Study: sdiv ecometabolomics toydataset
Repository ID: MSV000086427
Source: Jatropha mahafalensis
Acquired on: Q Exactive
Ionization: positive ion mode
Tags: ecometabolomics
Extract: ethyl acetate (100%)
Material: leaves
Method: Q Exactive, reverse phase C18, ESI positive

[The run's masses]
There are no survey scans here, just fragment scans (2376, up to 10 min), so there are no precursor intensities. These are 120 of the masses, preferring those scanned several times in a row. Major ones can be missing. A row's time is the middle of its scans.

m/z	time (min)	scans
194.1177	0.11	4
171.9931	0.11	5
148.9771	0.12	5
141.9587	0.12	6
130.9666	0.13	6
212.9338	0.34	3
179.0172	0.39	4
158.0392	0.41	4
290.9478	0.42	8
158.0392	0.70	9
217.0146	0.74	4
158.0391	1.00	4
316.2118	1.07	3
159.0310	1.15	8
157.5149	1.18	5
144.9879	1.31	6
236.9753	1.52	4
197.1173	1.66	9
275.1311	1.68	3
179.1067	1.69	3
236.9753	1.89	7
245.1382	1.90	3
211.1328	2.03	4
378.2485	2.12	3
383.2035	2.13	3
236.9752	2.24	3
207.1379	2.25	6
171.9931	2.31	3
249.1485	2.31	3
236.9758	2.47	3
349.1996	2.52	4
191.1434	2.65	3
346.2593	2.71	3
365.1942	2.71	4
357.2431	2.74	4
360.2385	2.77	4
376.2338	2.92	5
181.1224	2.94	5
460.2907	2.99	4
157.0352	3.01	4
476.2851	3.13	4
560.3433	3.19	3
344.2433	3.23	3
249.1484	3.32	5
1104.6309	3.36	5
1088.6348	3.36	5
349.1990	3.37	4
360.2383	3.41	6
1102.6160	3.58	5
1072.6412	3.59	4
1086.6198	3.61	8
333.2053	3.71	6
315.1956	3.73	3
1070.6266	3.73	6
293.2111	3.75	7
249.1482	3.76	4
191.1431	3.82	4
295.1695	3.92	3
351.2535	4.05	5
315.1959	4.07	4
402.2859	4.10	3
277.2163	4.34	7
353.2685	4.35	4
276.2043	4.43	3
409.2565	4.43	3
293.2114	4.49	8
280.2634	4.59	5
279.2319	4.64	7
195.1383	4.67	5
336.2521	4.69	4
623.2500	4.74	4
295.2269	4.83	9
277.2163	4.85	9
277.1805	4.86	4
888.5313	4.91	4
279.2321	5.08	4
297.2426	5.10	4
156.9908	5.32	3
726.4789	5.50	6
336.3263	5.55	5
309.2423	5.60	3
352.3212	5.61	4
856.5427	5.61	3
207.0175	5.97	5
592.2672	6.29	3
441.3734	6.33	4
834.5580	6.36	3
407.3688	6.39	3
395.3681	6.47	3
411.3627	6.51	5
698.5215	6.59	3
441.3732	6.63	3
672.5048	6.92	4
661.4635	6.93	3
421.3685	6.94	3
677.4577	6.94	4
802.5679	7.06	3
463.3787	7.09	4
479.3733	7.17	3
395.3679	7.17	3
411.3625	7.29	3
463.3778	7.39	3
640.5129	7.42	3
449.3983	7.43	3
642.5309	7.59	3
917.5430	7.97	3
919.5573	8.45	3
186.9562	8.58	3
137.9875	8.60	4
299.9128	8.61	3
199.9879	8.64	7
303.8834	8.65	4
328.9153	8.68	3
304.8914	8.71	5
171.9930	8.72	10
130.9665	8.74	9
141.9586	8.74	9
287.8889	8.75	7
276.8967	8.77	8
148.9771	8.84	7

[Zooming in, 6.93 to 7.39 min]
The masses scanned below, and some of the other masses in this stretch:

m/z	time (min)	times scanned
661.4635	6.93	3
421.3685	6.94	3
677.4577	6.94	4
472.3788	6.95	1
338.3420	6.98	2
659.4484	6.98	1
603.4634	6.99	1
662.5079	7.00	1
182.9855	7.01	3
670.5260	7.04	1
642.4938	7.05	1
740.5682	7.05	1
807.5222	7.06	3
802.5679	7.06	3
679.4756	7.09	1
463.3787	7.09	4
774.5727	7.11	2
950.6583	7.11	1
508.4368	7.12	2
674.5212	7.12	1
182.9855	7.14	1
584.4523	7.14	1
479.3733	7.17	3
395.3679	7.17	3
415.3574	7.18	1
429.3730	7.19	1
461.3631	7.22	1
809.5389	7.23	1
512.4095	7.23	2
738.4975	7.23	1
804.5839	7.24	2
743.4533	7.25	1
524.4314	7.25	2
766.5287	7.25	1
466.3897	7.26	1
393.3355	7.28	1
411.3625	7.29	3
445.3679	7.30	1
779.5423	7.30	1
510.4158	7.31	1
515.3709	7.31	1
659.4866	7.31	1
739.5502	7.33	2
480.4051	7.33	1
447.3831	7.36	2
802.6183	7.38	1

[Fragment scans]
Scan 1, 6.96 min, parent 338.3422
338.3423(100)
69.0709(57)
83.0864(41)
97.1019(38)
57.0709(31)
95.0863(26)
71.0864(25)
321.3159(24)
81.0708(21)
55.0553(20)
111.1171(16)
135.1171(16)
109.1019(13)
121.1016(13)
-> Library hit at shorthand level: FA 22:1 amide | C22H43NO | [M+H]+. The chain is known only by its carbons and double bonds.
Annotated peaks:
- 55.0553 C4H7+
- 57.0709 C4H9+
- 69.0709 C5H9+
- 71.0864 C5H11+
- 81.0708 C6H9+
- 83.0864 C6H11+
- 95.0863 C7H11+
- 97.1019 C7H13+
- 109.1019 C8H13+
- 111.1171 C8H15+
- 135.1171 C10H15+
- 321.3159 C22H41O+
- 338.3423 precursor

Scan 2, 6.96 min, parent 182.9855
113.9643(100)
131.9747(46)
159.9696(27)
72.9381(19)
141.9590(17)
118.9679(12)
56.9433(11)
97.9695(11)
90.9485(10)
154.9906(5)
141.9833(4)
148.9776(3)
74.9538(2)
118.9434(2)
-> Reads as inorganic or metal-containing ion.

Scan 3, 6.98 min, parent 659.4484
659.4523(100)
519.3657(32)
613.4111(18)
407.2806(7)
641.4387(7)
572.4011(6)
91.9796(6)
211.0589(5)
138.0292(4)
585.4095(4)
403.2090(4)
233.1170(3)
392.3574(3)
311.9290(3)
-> Precursor loses H2O to 641.4387, C2H6O to 613.4111.

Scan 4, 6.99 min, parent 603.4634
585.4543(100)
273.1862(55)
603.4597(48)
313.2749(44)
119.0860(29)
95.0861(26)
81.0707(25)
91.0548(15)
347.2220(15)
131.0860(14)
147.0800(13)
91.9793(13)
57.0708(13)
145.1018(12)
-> Tentative composition C37H63O6+.
Annotated peaks:
- 57.0708 C4H9+
- 81.0707 C6H9+
- 91.0548 C7H7+
- 95.0861 C7H11+
- 119.0860 C9H11+
- 131.0860 C10H11+
- 145.1018 C11H13+
- 273.1862 C18H25O2+
- 313.2749 C19H37O3+
- 347.2220 C21H31O4+
- 585.4543 C37H61O5+
- 603.4597 precursor

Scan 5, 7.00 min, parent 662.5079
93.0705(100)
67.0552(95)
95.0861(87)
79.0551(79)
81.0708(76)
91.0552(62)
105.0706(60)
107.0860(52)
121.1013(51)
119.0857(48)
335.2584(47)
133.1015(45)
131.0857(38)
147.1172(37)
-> By mass alone: 147.1172 C11H15+, 131.0857 C10H11+, 119.0857 C9H11+, 107.0860 C8H11+, 105.0706 C8H9+, 95.0861 C7H11+, 93.0705 C7H9+, 91.0552 C7H7+, 81.0708 C6H9+, 79.0551 C6H7+, 67.0552 C5H7+.

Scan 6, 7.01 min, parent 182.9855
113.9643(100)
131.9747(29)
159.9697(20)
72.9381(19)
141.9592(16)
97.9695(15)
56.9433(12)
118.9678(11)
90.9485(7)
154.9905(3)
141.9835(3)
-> Reads as inorganic or metal-containing ion.

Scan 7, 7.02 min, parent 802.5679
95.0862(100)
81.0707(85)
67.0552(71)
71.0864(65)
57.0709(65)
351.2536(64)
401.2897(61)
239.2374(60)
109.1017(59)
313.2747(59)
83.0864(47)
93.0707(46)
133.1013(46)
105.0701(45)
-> By mass alone: 109.1017 C8H13+, 105.0701 C8H9+, 95.0862 C7H11+, 93.0707 C7H9+, 83.0864 C6H11+, 81.0707 C6H9+, 71.0864 C5H11+, 67.0552 C5H7+, 57.0709 C4H9+.

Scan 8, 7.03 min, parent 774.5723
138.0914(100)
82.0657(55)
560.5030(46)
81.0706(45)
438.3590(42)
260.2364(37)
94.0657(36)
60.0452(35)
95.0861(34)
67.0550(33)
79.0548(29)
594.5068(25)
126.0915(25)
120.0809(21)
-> By mass alone: 120.0809 C8H10N+, 95.0861 C7H11+, 94.0657 C6H8N+, 82.0657 C5H8N+, 81.0706 C6H9+, 79.0548 C6H7+, 67.0550 C5H7+, 60.0452 C2H6NO+.

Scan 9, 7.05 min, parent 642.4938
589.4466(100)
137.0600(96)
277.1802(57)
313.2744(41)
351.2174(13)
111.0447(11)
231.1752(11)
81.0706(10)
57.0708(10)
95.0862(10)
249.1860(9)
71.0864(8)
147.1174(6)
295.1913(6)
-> C36H68NO8+; most likely C36H64O8 as [M+NH4]+. No structure assigned.
Annotated peaks:
- 57.0708 C4H9+
- 71.0864 C5H11+
- 81.0706 C6H9+
- 95.0862 C7H11+
- 111.0447 C6H7O2+
- 137.0600 C8H9O2+
- 147.1174 C11H15+
- 231.1752 C16H23O+
- 249.1860 C16H25O2+
- 277.1802 C17H25O3+
- 295.1913 C17H27O4+
- 313.2744 C19H37O3+
- 351.2174 C20H31O5+
- 589.4466 C36H61O6+

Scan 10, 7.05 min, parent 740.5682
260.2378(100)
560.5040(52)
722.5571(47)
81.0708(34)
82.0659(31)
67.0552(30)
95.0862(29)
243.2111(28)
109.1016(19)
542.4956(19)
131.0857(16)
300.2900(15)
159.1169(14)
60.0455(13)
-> A weak lead: HexCer 36:3;O3, C42H77NO9, [M+H]+.
Annotated peaks:
- 60.0455 C2H6NO+
- 67.0552 C5H7+
- 81.0708 C6H9+
- 82.0659 C5H8N+
- 95.0862 C7H11+
- 109.1016 C8H13+
- 131.0857 C10H11+
- 159.1169 C12H15+
- 243.2111 C18H27+
- 260.2378 C18H30N+
- 300.2900 C18H38NO2+
- 542.4956 C36H64NO2+
- 560.5040 C36H66NO3+
- 722.5571 C42H76NO8+

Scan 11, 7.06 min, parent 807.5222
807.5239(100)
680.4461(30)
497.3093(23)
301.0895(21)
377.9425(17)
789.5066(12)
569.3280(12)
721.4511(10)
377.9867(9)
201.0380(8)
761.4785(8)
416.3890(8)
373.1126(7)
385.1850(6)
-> No annotation.

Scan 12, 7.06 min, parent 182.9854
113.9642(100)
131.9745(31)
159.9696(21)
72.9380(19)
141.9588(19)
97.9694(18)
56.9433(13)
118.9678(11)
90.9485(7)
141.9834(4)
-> Reads as inorganic or metal-containing ion.

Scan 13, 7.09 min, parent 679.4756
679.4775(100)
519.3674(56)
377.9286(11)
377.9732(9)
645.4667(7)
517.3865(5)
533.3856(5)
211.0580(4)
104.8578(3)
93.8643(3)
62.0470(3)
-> C37H68NaO9+; most likely C37H68O9 as [M+Na]+. No structure assigned.
Annotated peaks:
- 211.0580 C8H12NaO5+
- 517.3865 C30H54NaO5+
- 519.3674 C29H52NaO6+
- 533.3856 C30H54NaO6+
- 679.4775 precursor

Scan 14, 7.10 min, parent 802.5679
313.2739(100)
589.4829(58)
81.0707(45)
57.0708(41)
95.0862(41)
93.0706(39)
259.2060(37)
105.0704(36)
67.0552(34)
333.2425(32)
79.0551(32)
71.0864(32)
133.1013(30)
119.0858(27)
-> By mass alone: 119.0858 C9H11+, 105.0704 C8H9+, 95.0862 C7H11+, 93.0706 C7H9+, 81.0707 C6H9+, 79.0551 C6H7+, 71.0864 C5H11+, 67.0552 C5H7+, 57.0708 C4H9+.

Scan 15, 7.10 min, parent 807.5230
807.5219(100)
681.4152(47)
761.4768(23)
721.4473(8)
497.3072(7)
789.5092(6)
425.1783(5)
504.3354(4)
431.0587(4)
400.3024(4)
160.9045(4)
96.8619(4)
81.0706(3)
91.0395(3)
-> By mass alone: 91.0395 C3H7O3+, 81.0706 C6H9+.

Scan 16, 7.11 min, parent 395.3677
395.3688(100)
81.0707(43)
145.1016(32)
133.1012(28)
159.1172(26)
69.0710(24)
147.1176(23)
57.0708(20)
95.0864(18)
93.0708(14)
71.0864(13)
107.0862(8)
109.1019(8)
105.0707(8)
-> C29H47+; most likely C29H50O2 as [M+H-2H2O]+. No structure assigned. Class: Steroids and steroid derivatives.
Annotated peaks:
- 57.0708 C4H9+
- 69.0710 C5H9+
- 71.0864 C5H11+
- 81.0707 C6H9+
- 93.0708 C7H9+
- 95.0864 C7H11+
- 105.0707 C8H9+
- 107.0862 C8H11+
- 109.1019 C8H13+
- 145.1016 C11H13+
- 147.1176 C11H15+
- 159.1172 C12H15+
- 395.3688 precursor

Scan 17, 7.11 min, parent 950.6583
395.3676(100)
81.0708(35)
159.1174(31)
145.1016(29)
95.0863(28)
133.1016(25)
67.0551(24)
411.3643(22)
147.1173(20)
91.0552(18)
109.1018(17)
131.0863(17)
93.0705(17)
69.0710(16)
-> By mass alone: 159.1174 C12H15+, 147.1173 C11H15+, 145.1016 C11H13+, 131.0863 C10H11+, 109.1018 C8H13+, 95.0863 C7H11+, 93.0705 C7H9+, 91.0552 C7H7+, 81.0708 C6H9+, 69.0710 C5H9+, 67.0551 C5H7+.

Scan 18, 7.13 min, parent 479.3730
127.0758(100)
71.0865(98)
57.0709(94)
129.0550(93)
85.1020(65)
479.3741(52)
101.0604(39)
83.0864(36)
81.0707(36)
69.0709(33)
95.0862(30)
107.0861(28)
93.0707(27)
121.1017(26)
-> Tentative composition C29H51O5+. This ion alone may not settle the call.
Annotated peaks:
- 57.0709 C4H9+
- 69.0709 C5H9+
- 71.0865 C5H11+
- 81.0707 C6H9+
- 83.0864 C6H11+
- 85.1020 C6H13+
- 93.0707 C7H9+
- 95.0862 C7H11+
- 101.0604 C5H9O2+
- 107.0861 C8H11+
- 127.0758 C7H11O2+
- 129.0550 C6H9O3+
- 479.3741 precursor

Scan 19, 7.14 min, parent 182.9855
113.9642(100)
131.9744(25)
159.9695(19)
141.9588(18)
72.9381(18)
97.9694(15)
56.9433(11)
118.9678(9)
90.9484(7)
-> Reads as inorganic or metal-containing ion.

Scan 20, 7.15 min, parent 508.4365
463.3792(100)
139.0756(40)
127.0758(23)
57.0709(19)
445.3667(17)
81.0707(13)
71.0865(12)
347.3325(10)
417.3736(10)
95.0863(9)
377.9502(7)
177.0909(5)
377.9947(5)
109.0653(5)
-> Tentative composition C31H58NO4+.
Annotated peaks:
- 57.0709 C4H9+
- 71.0865 C5H11+
- 81.0707 C6H9+
- 95.0863 C7H11+
- 109.0653 C7H9O+
- 127.0758 C7H11O2+
- 139.0756 C8H11O2+
- 177.0909 C11H13O2+
- 347.3325 C24H43O+
- 417.3736 C28H49O2+
- 463.3792 C29H51O4+

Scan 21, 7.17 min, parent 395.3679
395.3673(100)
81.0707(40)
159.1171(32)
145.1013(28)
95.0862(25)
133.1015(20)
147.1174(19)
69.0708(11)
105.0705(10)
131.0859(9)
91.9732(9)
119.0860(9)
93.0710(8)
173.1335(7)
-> C29H47+; most likely C29H50O2 as [M+H-2H2O]+. No structure assigned. Class: Steroids and steroid derivatives.
Annotated peaks:
- 69.0708 C5H9+
- 81.0707 C6H9+
- 93.0710 C7H9+
- 95.0862 C7H11+
- 105.0705 C8H9+
- 119.0860 C9H11+
- 131.0859 C10H11+
- 145.1013 C11H13+
- 147.1174 C11H15+
- 159.1171 C12H15+
- 173.1335 C13H17+
- 395.3673 precursor

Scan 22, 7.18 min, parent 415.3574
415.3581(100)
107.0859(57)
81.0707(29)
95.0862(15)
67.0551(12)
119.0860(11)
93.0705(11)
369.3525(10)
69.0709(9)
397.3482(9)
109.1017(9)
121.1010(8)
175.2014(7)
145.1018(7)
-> Composition C28H47O2+; not identified further.
Annotated peaks:
- 67.0551 C5H7+
- 69.0709 C5H9+
- 81.0707 C6H9+
- 93.0705 C7H9+
- 95.0862 C7H11+
- 107.0859 C8H11+
- 109.1017 C8H13+
- 119.0860 C9H11+
- 145.1018 C11H13+
- 369.3525 C27H45+
- 397.3482 C28H45O+
- 415.3581 precursor

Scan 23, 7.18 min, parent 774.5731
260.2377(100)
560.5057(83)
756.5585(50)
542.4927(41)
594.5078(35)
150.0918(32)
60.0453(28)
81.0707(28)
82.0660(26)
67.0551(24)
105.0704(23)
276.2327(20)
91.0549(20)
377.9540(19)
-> By mass alone: 105.0704 C8H9+, 91.0549 C7H7+, 82.0660 C5H8N+, 81.0707 C6H9+, 67.0551 C5H7+, 60.0453 C2H6NO+.

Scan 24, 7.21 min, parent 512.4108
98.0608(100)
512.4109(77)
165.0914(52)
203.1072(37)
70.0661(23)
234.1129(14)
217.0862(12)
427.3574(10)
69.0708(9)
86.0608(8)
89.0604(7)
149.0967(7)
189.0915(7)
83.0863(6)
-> Composition C33H54NO3+; not identified further.
Annotated peaks:
- 69.0708 C5H9+
- 70.0661 C4H8N+
- 83.0863 C6H11+
- 86.0608 C4H8NO+
- 98.0608 C5H8NO+
- 149.0967 C10H13O+
- 165.0914 C10H13O2+
- 189.0915 C12H13O2+
- 203.1072 C13H15O2+
- 217.0862 C13H13O3+
- 234.1129 C13H16NO3+
- 427.3574 C29H47O2+
- 512.4109 precursor

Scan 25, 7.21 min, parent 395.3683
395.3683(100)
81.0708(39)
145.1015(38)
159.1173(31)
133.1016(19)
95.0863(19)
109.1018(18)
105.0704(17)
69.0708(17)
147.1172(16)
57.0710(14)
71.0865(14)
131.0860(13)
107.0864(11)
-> C29H47+; most likely C29H50O2 as [M+H-2H2O]+. No structure assigned. Class: Steroids and steroid derivatives.
Annotated peaks:
- 57.0710 C4H9+
- 69.0708 C5H9+
- 71.0865 C5H11+
- 81.0708 C6H9+
- 95.0863 C7H11+
- 105.0704 C8H9+
- 107.0864 C8H11+
- 109.1018 C8H13+
- 131.0860 C10H11+
- 145.1015 C11H13+
- 147.1172 C11H15+
- 159.1173 C12H15+
- 395.3683 precursor

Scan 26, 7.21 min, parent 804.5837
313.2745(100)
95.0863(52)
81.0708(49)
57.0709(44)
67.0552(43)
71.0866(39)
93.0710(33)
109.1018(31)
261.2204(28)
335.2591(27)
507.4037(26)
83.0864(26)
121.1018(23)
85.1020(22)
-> By mass alone: 109.1018 C8H13+, 95.0863 C7H11+, 93.0710 C7H9+, 85.1020 C6H13+, 83.0864 C6H11+, 81.0708 C6H9+, 71.0866 C5H11+, 67.0552 C5H7+, 57.0709 C4H9+.

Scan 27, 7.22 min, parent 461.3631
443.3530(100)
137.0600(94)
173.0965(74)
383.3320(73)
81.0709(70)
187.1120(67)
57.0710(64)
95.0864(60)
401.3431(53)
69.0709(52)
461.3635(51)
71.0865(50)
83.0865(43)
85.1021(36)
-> Composition C29H49O4+; not identified further.
Annotated peaks:
- 57.0710 C4H9+
- 69.0709 C5H9+
- 71.0865 C5H11+
- 81.0709 C6H9+
- 83.0865 C6H11+
- 85.1021 C6H13+
- 95.0864 C7H11+
- 137.0600 C8H9O2+
- 173.0965 C12H13O+
- 187.1120 C13H15O+
- 383.3320 C27H43O+
- 401.3431 C27H45O2+
- 443.3530 C29H47O3+
- 461.3635 precursor

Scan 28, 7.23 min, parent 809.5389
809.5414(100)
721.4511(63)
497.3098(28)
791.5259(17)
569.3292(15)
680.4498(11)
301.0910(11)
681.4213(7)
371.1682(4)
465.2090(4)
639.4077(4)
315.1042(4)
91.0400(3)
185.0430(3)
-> By mass alone: 91.0400 C3H7O3+.

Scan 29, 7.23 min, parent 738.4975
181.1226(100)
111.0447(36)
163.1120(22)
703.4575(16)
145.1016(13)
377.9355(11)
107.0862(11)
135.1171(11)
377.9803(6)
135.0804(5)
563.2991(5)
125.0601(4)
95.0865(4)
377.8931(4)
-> By mass alone: 145.1016 C11H13+, 135.1171 C10H15+, 111.0447 C6H7O2+, 107.0862 C8H11+.

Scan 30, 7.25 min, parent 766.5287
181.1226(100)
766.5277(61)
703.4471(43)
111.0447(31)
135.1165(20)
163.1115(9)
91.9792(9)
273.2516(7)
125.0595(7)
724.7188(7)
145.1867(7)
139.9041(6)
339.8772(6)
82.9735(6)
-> By mass alone: 135.1165 C10H15+, 111.0447 C6H7O2+.

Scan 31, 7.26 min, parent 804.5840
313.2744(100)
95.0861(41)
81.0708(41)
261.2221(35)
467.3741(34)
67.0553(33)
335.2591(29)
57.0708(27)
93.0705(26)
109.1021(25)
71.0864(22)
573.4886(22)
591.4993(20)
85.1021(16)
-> By mass alone: 109.1021 C8H13+, 95.0861 C7H11+, 93.0705 C7H9+, 85.1021 C6H13+, 81.0708 C6H9+, 71.0864 C5H11+, 67.0553 C5H7+, 57.0708 C4H9+.

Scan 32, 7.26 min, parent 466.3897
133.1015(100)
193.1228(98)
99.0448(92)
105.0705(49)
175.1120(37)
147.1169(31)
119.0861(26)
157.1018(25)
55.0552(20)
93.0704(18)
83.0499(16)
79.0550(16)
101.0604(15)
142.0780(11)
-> Composition C28H52NO4+; not identified further.
Annotated peaks:
- 55.0552 C4H7+
- 79.0550 C6H7+
- 83.0499 C5H7O+
- 93.0704 C7H9+
- 99.0448 C5H7O2+
- 101.0604 C5H9O2+
- 105.0705 C8H9+
- 119.0861 C9H11+
- 142.0780 C11H10+•
- 147.1169 C11H15+
- 157.1018 C12H13+
- 175.1120 C12H15O+
- 193.1228 C12H17O2+

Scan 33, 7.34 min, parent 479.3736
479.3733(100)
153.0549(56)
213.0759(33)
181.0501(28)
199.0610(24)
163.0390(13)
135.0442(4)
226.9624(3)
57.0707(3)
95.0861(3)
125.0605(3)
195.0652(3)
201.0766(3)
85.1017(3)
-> Tentative composition C29H51O5+.
Annotated peaks:
- 57.0707 C4H9+
- 85.1017 C6H13+
- 95.0861 C7H11+
- 125.0605 C7H9O2+
- 135.0442 C8H7O2+
- 153.0549 C8H9O3+
- 163.0390 C9H7O3+
- 181.0501 C9H9O4+
- 195.0652 C10H11O4+
- 199.0610 C9H11O5+
- 201.0766 C9H13O5+
- 213.0759 C10H13O5+
- 479.3733 precursor
Ranked candidates for C29H50O5 [M+H]+:
- (2-hydroxy-4-nonyl-3-tridecoxyphenyl) hydrogen carbonate, CCCCCCCCCCCCCOc1c(CCCCCCCCC)ccc(OC(=O)O)c1O (0.13)
- Homocastasterone, CCC(C(C)C)C(O)C(O)C(C)C1CCC2C3CC(=O)C4CC(O)C(O)CC4(C)C3CCC12C (0.06)
- (4,5-diheptyl-2-hydroxy-3-octoxyphenyl) hydrogen carbonate, CCCCCCCCOc1c(O)c(OC(=O)O)cc(CCCCCCC)c1CCCCCCC (0.04)
- something else (0.77)

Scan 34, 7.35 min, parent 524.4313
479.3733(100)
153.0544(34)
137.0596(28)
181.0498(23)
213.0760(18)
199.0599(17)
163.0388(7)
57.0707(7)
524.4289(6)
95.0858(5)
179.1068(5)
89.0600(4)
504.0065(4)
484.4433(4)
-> Tentative composition C31H58NO5+.
Annotated peaks:
- 57.0707 C4H9+
- 95.0858 C7H11+
- 137.0596 C8H9O2+
- 153.0544 C8H9O3+
- 163.0388 C9H7O3+
- 179.1068 C11H15O2+
- 181.0498 C9H9O4+
- 199.0599 C9H11O5+
- 213.0760 C10H13O5+
- 479.3733 C29H51O5+
- 524.4289 precursor

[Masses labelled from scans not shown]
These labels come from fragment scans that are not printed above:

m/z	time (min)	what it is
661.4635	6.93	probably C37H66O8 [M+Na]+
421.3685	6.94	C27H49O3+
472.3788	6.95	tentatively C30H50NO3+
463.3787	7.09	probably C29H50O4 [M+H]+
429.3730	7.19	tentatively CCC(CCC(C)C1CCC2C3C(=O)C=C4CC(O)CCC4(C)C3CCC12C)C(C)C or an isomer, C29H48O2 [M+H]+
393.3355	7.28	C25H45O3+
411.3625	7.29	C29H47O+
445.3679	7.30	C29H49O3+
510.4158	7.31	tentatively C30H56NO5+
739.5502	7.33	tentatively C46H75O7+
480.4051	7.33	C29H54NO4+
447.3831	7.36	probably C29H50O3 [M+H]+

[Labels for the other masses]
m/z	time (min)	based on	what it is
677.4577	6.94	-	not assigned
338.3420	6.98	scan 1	putatively FA 22:1 amide, C22H43NO [M+H]+, usually a lab contaminant
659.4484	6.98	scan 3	not assigned
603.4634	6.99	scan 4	tentatively C37H63O6+
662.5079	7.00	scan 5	not assigned
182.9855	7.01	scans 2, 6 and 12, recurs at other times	probably an inorganic or metal-containing ion (perhaps background, or a peak's tail)
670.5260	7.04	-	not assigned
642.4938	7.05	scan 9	probably C36H64O8 [M+NH4]+
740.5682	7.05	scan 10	tentatively HexCer 36:3;O3, C42H77NO9 [M+H]+
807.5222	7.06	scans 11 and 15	not assigned
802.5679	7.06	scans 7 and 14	not assigned
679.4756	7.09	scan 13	probably C37H68O9 [M+Na]+
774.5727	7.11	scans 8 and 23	not assigned
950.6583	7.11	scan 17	not assigned
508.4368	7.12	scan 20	tentatively C31H58NO4+
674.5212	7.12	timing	probably [M+NH4]+ of the molecule that gives 679.4756 (C37H68O9)
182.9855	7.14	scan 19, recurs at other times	probably an inorganic or metal-containing ion (perhaps background, or a peak's tail)
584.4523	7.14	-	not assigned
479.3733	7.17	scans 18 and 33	tentatively C29H51O5+
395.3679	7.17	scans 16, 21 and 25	probably C29H50O2 [M+H-2H2O]+
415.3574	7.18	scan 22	C28H47O2+
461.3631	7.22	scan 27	C29H49O4+
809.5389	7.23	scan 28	not assigned
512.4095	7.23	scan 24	C33H54NO3+
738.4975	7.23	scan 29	not assigned
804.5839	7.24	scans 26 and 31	not assigned
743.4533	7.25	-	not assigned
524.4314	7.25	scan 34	tentatively C31H58NO5+
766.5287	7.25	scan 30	not assigned
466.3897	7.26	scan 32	C28H52NO4+
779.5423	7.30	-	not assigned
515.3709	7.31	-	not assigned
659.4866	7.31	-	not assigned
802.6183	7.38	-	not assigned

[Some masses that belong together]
- At 7.09 min, 2 masses probably come from one molecule, C37H68O9: 679.4756 [M+Na]+ and 674.5212 [M+NH4]+.